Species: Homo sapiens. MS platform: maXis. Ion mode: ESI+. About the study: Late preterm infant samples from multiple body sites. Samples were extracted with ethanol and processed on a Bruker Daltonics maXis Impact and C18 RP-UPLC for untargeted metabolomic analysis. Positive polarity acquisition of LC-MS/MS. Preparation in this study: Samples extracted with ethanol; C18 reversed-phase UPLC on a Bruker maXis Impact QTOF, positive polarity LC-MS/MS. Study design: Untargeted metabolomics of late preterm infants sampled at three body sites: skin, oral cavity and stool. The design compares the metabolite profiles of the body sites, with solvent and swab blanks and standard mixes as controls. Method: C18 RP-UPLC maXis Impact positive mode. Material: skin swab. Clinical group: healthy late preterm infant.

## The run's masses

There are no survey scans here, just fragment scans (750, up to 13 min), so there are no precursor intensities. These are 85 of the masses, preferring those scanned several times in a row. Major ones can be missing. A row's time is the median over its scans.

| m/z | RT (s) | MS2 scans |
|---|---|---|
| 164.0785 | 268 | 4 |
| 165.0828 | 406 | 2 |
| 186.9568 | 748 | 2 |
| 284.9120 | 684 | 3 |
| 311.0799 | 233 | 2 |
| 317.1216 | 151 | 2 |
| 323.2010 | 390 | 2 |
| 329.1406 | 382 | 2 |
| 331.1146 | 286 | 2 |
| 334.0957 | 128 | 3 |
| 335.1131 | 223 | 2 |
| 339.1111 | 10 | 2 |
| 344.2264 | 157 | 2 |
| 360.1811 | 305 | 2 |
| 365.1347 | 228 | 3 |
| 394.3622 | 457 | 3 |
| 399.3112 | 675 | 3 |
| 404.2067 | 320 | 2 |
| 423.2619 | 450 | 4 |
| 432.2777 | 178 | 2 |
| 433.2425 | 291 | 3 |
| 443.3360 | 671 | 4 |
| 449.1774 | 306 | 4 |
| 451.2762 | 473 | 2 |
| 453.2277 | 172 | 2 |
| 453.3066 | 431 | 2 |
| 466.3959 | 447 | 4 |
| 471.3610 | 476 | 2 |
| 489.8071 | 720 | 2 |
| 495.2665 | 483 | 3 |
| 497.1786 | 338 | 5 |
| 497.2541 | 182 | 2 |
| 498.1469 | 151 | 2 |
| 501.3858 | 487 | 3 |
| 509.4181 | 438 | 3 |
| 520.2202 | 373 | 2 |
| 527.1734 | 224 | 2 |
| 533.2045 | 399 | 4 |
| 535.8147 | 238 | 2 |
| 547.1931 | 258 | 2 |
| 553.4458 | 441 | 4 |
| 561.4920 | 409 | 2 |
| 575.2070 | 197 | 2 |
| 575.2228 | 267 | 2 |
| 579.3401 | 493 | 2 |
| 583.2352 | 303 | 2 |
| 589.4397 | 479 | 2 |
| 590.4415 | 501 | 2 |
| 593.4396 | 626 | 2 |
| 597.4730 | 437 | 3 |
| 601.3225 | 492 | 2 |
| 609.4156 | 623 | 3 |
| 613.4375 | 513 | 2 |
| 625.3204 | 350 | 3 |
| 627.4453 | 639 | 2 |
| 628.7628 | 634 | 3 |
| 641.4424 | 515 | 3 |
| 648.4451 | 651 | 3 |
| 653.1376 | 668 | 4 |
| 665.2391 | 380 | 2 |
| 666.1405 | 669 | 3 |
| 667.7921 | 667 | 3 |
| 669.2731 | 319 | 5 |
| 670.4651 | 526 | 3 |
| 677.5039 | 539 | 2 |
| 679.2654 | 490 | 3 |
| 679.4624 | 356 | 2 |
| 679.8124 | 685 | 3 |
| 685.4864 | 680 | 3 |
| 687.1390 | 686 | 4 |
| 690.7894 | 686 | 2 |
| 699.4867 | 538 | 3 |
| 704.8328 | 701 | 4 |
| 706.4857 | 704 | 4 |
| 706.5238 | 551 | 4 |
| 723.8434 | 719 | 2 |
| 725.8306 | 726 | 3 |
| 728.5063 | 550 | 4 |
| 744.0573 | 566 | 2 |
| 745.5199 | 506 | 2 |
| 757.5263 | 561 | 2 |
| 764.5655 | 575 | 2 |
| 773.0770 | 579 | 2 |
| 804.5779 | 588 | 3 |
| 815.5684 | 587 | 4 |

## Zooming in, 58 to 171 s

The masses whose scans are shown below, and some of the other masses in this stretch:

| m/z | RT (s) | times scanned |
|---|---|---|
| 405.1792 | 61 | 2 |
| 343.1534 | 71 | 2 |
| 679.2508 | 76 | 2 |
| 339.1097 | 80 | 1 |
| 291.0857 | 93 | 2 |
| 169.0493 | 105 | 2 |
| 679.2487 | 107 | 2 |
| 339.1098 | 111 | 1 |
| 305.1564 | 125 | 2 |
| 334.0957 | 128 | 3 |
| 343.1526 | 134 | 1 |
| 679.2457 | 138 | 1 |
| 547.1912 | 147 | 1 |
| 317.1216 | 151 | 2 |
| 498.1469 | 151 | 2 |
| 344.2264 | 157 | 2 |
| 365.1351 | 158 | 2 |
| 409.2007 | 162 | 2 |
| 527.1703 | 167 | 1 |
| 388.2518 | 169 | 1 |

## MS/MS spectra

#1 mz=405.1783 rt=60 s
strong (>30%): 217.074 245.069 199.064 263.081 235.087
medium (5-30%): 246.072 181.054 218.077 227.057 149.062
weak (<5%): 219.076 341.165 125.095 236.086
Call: Ranked ion formulas (unconfirmed): C19H25N4O6+, score 0.16.

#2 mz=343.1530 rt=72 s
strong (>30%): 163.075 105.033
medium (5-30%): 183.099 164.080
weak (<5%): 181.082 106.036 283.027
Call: [M+H]+ of C20H22O5; best candidate, uncertain: Di(propylene glycol) dibenzoate, CC(COCC(C)OC(=O)c1ccccc1)OC(=O)c1ccccc1. Class: Benzene and substituted derivatives.
Structure candidates for C20H22O5 [M+H]+, most likely first: Di(propylene glycol) dibenzoate, CC(COCC(C)OC(=O)c1ccccc1)OC(=O)c1ccccc1 (0.60) | 2-(2-benzoyloxypropoxy)propyl benzoate, CC(COC(=O)c1ccccc1)OCC(C)OC(=O)c1ccccc1 (0.11) | 3-(3-benzoyloxypropoxy)propyl benzoate, O=C(OCCCOCCCOC(=O)c1ccccc1)c1ccccc1 (0.10) | 2-(1-benzoyloxypropan-2-yloxy)propyl benzoate, CC(COC(=O)c1ccccc1)OC(C)COC(=O)c1ccccc1 (0.09) | other (0.10)
Annotated peaks: 105.033: C7H5O+ | 163.075: C10H11O2+

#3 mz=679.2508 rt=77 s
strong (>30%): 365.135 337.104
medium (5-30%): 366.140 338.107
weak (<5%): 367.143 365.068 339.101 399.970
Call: Ranked ion formulas (unconfirmed): C29H43O18+, score 0.09.

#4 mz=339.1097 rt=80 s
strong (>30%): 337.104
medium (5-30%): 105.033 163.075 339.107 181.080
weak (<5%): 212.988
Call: [M+Na]+ of C18H18O5; best candidate, uncertain: Diethylene glycol dibenzoate, O=C(OCCOCCOC(=O)c1ccccc1)c1ccccc1. The selected precursor is its M+2 isotope peak.

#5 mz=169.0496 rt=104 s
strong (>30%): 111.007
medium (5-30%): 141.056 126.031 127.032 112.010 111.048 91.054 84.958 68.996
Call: [M+H]+ of C8H8O4; best candidate, uncertain: 2,6-Dimethoxyquinone, COC1=CC(=O)C=C(OC)C1=O. Class: Organooxygen compounds.
Structure candidates for C8H8O4 [M+H]+, most likely first: 2,6-Dimethoxyquinone, COC1=CC(=O)C=C(OC)C1=O (0.60) | 2,5-Dimethoxy-1,4-benzoquinone, COC1=CC(=O)C(OC)=CC1=O (0.14) | 4,5-dimethoxycyclohexa-3,5-diene-1,2-dione, COC1=CC(=O)C(=O)C=C1OC (0.05) | 3,5-dimethoxycyclohexa-3,5-diene-1,2-dione, COC1=CC(=O)C(=O)C(OC)=C1 (0.04) | other (0.17)
Annotated peaks: 68.996: C3HO2+ | 91.054: C7H7+ | 111.007: C5H3O3+ | 141.056: C7H9O3+

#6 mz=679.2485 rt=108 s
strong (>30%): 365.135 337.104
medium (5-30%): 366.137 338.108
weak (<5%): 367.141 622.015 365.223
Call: Ranked ion formulas (unconfirmed): C29H43O18+, score 0.16.

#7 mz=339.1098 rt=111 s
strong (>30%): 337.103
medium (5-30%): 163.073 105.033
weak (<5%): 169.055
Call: [M+Na]+ of C18H18O5; best candidate, uncertain: Diethylene glycol dibenzoate, O=C(OCCOCCOC(=O)c1ccccc1)c1ccccc1. The selected precursor is its M+2 isotope peak.

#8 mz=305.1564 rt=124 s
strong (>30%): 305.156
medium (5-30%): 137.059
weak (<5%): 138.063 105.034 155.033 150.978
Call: Likely Hexaethylene glycol, OCCOCCOCCOCCOCCOCCO (C12H26O7, [M+Na]+). This ion alone may not settle the call.
Annotated peaks: 105.034: C7H5O+ | 305.156: C12H26NaO7+ (precursor)

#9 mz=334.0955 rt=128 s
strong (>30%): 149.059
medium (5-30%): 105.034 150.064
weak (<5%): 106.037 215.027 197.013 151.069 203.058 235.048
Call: Ranked ion formulas (unconfirmed): C15H17N3O4P+, score 0.11.

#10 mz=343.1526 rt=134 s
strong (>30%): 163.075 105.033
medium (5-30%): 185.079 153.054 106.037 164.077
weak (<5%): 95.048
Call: [M+H]+ of C20H22O5; best candidate, uncertain: Di(propylene glycol) dibenzoate, CC(COCC(C)OC(=O)c1ccccc1)OC(=O)c1ccccc1. Class: Benzene and substituted derivatives.
Structure candidates for C20H22O5 [M+H]+, most likely first: Di(propylene glycol) dibenzoate, CC(COCC(C)OC(=O)c1ccccc1)OC(=O)c1ccccc1 (0.60) | 2-(2-benzoyloxypropoxy)propyl benzoate, CC(COC(=O)c1ccccc1)OCC(C)OC(=O)c1ccccc1 (0.11) | 3-(3-benzoyloxypropoxy)propyl benzoate, O=C(OCCCOCCCOC(=O)c1ccccc1)c1ccccc1 (0.10) | 2-(1-benzoyloxypropan-2-yloxy)propyl benzoate, CC(COC(=O)c1ccccc1)OC(C)COC(=O)c1ccccc1 (0.09) | other (0.10)
Annotated peaks: 95.048: C6H7O+ | 105.033: C7H5O+ | 153.054: C8H9O3+ | 163.075: C10H11O2+

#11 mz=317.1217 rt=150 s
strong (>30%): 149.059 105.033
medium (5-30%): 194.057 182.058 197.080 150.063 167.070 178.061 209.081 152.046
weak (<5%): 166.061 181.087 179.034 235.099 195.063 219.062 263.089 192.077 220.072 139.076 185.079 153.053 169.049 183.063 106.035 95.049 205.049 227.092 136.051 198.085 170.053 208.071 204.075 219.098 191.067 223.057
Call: [M+H]+ of C18H18O5; best candidate, uncertain: Diethylene glycol dibenzoate, O=C(OCCOCCOC(=O)c1ccccc1)c1ccccc1. The selected precursor is its M+2 isotope peak.

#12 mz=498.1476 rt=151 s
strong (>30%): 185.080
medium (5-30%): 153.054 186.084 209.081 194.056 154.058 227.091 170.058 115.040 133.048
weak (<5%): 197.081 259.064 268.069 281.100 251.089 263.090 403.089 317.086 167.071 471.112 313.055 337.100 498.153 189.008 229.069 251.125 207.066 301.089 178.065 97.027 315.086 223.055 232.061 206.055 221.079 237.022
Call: Best ion formula, uncertain: C19H29N3NaO9S+. This ion alone may not settle the call.
Annotated peaks: 115.040: C5H7O3+ | 209.081: C11H13O4+ | 498.153: C19H29N3NaO9S+ (precursor)

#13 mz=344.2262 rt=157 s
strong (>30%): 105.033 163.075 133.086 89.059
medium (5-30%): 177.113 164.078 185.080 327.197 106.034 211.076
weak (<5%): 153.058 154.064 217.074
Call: Likely heptaethylene glycol, OCCOCCOCCOCCOCCOCCOCCO (C14H30O8, [M+NH4]+). Class: Organooxygen compounds.
Structure candidates for C14H30O8 [M+NH4]+, most likely first: heptaethylene glycol, OCCOCCOCCOCCOCCOCCOCCO (0.88) | other (0.12)
Annotated peaks: 89.059: C4H9O2+ | 105.033: C7H5O+ | 133.086: C6H13O3+ | 163.075: C10H11O2+ | 177.113: C8H17O4+ | 185.080: C9H13O4+

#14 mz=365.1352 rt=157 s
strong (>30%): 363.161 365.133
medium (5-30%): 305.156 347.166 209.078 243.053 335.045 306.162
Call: Best ion formula, uncertain: C20H22NaO5+. This ion alone may not settle the call. Some main peaks are unassigned, so the spectrum may be mixed.

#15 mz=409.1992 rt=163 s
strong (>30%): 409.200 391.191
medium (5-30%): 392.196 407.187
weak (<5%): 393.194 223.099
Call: Ranked ion formulas (unconfirmed): C25H29O5+, score 0.72; C23H30NaO5+, score 0.16. Precursor loses H2O to 391.191.

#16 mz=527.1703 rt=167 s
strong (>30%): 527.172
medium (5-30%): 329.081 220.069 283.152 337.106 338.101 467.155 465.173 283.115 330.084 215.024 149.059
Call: Likely formula C22H32O13 ([M+Na]+, ion C22H32NaO13+). Class: Saccharolipids. A better scan would help confirm this.
Structure candidates for C22H32O13 [M+Na]+, most likely first: COc1cc(CC(O)CO)ccc1OC1OC(COC(=O)CC(C)(O)CC(=O)O)C(O)C(O)C1O (in silico) (0.13) | other (0.87)
Annotated peaks: 329.081: C12H18NaO9+ | 337.106: C20H17O5+ | 465.173: C21H30NaO10+ | 527.172: C22H32NaO13+ (precursor)

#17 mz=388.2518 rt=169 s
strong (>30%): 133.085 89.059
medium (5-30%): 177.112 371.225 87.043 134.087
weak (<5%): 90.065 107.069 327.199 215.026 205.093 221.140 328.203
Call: Likely Octaethylene glycol, OCCOCCOCCOCCOCCOCCOCCOCCO (C16H34O9, [M+NH4]+). Class: Organooxygen compounds. A better scan would help confirm this.
Structure candidates for C16H34O9 [M+NH4]+, most likely first: Octaethylene glycol, OCCOCCOCCOCCOCCOCCOCCOCCO (0.81) | other (0.19)
Annotated peaks: 87.043: C4H7O2+ | 89.059: C4H9O2+ | 107.069: C4H11O3+ | 133.085: C6H13O3+ | 177.112: C8H17O4+ | 371.225: C16H35O9+

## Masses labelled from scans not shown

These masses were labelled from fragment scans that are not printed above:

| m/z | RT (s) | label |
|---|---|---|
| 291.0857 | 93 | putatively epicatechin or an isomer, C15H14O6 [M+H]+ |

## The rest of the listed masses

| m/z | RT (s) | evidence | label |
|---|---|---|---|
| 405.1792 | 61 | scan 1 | unknown |
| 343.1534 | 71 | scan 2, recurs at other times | tentatively Di(propylene glycol) dibenzoate, C20H22O5 [M+H]+, usually a lab contaminant (perhaps background, or a peak's tail) |
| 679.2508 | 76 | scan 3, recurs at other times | unknown (perhaps background, or a peak's tail) |
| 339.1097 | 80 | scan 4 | perhaps an isotope peak of C18H18NaO5+ |
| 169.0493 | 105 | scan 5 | tentatively 2,6-Dimethoxyquinone, C8H8O4 [M+H]+ |
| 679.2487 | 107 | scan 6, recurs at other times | unknown (perhaps background, or a peak's tail) |
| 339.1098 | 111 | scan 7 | perhaps an isotope peak of C18H18NaO5+ |
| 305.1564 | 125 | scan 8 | likely Hexaethylene glycol, C12H26O7 [M+Na]+, usually a lab contaminant |
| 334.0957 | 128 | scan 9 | unknown |
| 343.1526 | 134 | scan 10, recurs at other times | tentatively Di(propylene glycol) dibenzoate, C20H22O5 [M+H]+, usually a lab contaminant (perhaps background, or a peak's tail) |
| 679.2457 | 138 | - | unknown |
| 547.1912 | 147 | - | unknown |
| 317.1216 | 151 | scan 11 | perhaps an isotope peak of C18H19O5+ |
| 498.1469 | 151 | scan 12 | tentatively C19H29N3NaO9S+ |
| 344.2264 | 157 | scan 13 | likely heptaethylene glycol, C14H30O8 [M+NH4]+, usually a lab contaminant |
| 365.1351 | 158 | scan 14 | tentatively C20H22NaO5+ (the spectrum may be mixed) |
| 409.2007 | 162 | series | likely a PEG-type polymer or detergent, one of a series with steps of C2H4O |
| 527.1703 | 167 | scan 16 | probably C22H32O13 [M+Na]+ |
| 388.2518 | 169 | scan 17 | likely Octaethylene glycol, C16H34O9 [M+NH4]+, usually a lab contaminant |